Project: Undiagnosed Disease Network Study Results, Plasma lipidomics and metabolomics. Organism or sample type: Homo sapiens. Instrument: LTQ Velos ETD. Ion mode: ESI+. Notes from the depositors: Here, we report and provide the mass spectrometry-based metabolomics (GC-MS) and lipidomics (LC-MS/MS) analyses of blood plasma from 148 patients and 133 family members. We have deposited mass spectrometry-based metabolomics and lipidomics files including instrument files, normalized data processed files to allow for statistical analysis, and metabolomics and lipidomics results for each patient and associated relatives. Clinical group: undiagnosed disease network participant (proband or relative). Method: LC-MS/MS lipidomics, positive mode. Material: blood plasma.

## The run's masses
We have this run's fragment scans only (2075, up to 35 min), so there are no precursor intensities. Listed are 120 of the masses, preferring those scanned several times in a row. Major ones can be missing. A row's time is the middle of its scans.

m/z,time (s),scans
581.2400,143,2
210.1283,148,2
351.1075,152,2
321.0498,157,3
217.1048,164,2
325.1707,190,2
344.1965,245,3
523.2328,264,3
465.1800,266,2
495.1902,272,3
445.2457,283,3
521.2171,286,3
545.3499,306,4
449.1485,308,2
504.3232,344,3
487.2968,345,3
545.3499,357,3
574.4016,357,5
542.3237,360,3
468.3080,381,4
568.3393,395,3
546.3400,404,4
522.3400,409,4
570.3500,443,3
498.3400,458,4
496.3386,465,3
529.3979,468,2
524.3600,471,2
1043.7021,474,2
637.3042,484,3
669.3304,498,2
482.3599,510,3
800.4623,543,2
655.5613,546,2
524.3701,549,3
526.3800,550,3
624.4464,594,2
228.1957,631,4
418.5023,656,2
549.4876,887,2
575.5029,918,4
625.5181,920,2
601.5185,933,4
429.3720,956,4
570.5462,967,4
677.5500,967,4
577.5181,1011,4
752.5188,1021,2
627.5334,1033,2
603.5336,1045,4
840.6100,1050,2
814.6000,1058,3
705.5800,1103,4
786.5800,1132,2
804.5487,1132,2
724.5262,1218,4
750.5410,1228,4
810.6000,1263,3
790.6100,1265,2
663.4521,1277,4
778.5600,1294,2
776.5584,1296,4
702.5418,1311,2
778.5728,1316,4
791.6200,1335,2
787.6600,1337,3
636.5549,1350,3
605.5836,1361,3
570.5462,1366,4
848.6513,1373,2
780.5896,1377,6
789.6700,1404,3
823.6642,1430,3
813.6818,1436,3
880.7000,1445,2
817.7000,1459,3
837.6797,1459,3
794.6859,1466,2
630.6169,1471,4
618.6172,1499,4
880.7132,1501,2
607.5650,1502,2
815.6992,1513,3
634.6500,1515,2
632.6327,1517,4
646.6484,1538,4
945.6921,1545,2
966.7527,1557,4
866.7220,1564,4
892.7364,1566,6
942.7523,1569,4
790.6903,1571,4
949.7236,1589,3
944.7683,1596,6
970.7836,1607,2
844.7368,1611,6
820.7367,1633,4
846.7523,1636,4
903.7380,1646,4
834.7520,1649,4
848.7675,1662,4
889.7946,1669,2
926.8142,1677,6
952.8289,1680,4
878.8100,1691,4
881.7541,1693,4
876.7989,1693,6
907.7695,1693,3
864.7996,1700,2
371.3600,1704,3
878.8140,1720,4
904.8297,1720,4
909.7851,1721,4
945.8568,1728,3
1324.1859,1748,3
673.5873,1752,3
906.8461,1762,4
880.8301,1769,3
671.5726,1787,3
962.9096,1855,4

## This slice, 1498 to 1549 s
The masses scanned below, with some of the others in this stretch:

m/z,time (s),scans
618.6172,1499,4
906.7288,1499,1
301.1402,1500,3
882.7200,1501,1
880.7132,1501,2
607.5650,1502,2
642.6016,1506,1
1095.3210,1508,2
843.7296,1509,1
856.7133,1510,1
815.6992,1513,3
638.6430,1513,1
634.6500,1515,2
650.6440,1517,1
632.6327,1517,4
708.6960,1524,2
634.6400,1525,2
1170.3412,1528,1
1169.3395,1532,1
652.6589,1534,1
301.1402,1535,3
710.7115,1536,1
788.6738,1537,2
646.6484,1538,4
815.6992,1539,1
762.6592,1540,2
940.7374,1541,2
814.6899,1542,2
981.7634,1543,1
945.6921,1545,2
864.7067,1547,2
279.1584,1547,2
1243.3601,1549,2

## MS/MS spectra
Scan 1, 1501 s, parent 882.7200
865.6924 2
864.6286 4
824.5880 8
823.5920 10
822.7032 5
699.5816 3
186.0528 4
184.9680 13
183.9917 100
Best ion formula, uncertain: C52H99NO7P+. The selected precursor is its M+2 isotope peak.

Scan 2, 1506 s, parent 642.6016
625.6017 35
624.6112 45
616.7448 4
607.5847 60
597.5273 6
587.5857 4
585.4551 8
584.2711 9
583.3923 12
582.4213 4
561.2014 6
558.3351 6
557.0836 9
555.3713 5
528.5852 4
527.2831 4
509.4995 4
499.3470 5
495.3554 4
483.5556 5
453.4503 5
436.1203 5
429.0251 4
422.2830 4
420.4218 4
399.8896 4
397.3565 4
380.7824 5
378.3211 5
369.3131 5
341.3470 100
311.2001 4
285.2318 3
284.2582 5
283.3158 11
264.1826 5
Best ion formula, uncertain: C39H80NO5+.

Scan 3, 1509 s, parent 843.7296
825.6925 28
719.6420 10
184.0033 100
Best ion formula, uncertain: C49H100N2O6P+. This scan alone may not settle the call.

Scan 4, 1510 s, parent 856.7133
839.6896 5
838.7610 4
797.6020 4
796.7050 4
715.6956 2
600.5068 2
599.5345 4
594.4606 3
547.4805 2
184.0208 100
Best ion formula, uncertain: C50H99NO7P+. This scan alone may not settle the call. Much of the strong signal is not assigned to this ion.

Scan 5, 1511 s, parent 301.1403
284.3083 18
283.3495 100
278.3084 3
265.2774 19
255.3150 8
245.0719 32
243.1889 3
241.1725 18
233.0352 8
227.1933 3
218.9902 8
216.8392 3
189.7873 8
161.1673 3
Composition C16H22NaO4+; not identified further. This ion alone may not settle the call. Much of the strong signal is not assigned to this ion.

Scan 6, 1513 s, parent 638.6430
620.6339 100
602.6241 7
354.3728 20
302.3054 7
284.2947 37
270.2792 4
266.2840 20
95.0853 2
Probably Cer 41:0;O2, C41H83NO3, as [M+H]+.
Annotated peaks: 266.2840 = C18H36N+ | 284.2947 = C18H38NO+ | 302.3054 = C18H40NO2+ | 354.3728 = C23H48NO+ | 602.6241 = C41H80NO+ loss of 2 H2O | 620.6339 = C41H82NO2+ loss of H2O

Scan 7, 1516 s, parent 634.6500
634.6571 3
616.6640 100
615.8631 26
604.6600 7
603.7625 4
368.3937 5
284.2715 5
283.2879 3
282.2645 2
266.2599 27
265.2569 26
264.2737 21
Composition C42H84NO2+; not identified further. This scan alone may not settle the call. Much of the strong signal is not assigned to this ion.

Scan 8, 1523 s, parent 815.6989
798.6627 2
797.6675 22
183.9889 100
Best ion formula, uncertain: C47H96N2O6P+. This scan alone may not settle the call.

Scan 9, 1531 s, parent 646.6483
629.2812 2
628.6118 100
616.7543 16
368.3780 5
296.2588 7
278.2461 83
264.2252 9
Composition C43H84NO2+; not identified further. This scan alone may not settle the call.

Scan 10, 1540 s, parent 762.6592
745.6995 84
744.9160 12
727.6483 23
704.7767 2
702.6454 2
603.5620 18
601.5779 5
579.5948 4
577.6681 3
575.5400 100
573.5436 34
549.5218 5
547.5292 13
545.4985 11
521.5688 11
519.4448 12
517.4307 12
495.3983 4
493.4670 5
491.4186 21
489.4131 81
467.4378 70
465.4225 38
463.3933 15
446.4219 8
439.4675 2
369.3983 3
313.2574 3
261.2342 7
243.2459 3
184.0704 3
Best ion formula, uncertain: C47H88NO6+.

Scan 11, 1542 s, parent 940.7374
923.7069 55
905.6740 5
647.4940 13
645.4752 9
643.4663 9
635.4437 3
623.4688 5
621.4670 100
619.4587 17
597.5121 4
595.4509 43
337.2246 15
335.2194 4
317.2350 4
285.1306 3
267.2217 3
Best ion formula, uncertain: C61H98NO6+.
Annotated peaks: 337.2246 = C19H31NO4+• | 595.4509 = C42H59O2+ | 619.4587 = C40H61NO4+• | 621.4670 = C44H61O2+

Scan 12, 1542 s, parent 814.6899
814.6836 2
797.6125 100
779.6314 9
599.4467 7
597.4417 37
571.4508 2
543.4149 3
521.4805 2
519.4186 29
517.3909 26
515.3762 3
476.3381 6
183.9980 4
Composition C51H92NO6+; not identified further. This scan alone may not settle the call. Much of the strong signal is not assigned to this ion.

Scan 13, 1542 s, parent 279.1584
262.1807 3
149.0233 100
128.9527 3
Likely formula C16H22O4 ([M+H]+, ion C16H23O4+).
Annotated peaks: 149.0233 = C8H5O3+

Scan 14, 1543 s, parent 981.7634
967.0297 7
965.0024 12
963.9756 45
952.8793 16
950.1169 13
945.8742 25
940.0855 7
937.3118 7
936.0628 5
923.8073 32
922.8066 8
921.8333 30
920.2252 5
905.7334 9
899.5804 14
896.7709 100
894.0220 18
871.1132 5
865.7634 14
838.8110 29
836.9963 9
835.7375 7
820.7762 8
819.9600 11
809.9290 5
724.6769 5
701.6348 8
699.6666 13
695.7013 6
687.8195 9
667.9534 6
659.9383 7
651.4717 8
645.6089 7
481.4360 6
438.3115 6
Best ion formula, uncertain: C63H101N2O6+. This ion alone may not settle the call.

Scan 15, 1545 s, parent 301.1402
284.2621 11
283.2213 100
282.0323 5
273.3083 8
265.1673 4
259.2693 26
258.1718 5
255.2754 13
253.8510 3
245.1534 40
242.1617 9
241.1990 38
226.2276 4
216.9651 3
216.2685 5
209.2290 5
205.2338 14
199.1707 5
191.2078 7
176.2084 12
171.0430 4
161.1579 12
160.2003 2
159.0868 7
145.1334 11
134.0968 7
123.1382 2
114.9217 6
Best ion formula, uncertain: C16H22NaO4+. This scan alone may not settle the call.

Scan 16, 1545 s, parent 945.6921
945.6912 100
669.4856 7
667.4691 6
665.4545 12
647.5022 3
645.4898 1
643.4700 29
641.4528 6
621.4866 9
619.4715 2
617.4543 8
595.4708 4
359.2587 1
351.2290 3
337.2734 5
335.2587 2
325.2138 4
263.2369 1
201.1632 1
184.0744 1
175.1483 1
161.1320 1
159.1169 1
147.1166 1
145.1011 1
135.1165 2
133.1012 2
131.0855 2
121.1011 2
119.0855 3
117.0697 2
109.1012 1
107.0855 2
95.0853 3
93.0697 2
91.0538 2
Best ion formula, uncertain: C61H94NaO6+.
Annotated peaks: 91.0538 = C7H7+ | 93.0697 = C7H9+ | 95.0853 = C7H11+ | 107.0855 = C8H11+ | 109.1012 = C8H13+ | 117.0697 = C9H9+ | 119.0855 = C9H11+ | 121.1011 = C9H13+ | 131.0855 = C10H11+ | 133.1012 = C10H13+ | 135.1165 = C10H15+ | 145.1011 = C11H13+ | 147.1166 = C11H15+ | 159.1169 = C12H15+ | 201.1632 = C15H21+ | 325.2138 = C20H30NaO2+ | 335.2587 = C21H35O3+ | 337.2734 = C21H37O3+ | 351.2290 = C22H32NaO2+ | 641.4528 = C41H62NaO4+ | 645.4898 = C43H65O4+ | 945.6912 = precursor

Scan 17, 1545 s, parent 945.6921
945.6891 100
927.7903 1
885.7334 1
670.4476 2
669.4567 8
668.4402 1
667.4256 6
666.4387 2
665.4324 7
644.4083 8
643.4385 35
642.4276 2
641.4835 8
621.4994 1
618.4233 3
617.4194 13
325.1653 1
Best ion formula, uncertain: C61H94NaO6+. This scan alone may not settle the call.

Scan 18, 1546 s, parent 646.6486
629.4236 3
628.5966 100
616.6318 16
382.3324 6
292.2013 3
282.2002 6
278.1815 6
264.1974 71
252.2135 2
Best ion formula, uncertain: C43H84NO2+. This scan alone may not settle the call. Much of the strong signal is not assigned to this ion.

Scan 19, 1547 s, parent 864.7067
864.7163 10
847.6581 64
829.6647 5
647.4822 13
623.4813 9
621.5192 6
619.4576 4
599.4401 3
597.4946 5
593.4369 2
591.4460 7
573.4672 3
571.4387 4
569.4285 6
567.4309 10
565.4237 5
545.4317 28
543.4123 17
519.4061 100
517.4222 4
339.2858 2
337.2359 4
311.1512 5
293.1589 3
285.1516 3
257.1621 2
Best ion formula, uncertain: C55H94NO6+.

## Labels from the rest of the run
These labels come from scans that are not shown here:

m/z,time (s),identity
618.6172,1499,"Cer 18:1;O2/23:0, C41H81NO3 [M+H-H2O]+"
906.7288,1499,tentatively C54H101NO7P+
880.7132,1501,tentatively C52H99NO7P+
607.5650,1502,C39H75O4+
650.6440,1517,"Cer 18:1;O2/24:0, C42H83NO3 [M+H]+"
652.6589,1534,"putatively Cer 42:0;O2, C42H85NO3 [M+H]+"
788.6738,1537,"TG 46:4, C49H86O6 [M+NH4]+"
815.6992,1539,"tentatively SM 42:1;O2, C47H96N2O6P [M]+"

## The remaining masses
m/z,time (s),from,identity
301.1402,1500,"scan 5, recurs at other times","probably C16H22NaO4+ (the spectrum may be mixed) (perhaps background, or a peak's tail)"
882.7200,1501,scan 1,perhaps an isotope peak of C52H99NO7P+
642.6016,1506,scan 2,tentatively C39H80NO5+
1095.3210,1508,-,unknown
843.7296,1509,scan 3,tentatively C49H100N2O6P+
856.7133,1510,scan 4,tentatively C50H99NO7P+ (the spectrum may be mixed)
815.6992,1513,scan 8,tentatively C47H96N2O6P+
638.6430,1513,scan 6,"likely Cer 41:0;O2, C41H83NO3 [M+H]+"
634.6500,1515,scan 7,probably C42H84NO2+ (the spectrum may be mixed)
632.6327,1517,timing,probably [M+H-H2O]+ of the molecule that gives 650.6440 (Cer 18:1;O2/24:0)
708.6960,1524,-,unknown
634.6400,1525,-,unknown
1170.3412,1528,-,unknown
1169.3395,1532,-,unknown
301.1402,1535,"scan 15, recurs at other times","tentatively C16H22NaO4+ (perhaps background, or a peak's tail)"
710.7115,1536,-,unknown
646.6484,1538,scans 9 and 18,probably C43H84NO2+
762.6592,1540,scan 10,tentatively C47H88NO6+
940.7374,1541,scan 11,tentatively C61H98NO6+
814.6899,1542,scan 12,probably C51H92NO6+ (the spectrum may be mixed)
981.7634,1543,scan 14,tentatively C63H101N2O6+
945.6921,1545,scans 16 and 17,tentatively C61H94NaO6+
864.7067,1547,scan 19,tentatively C55H94NO6+
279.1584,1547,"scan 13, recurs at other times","probably C16H22O4 [M+H]+ (perhaps background, or a peak's tail)"
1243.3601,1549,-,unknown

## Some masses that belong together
- At 1517 s, 2 masses probably come from one molecule, Cer 18:1;O2/24:0 (C42H83NO3): 650.6440 [M+H]+ and 632.6327 [M+H-H2O]+.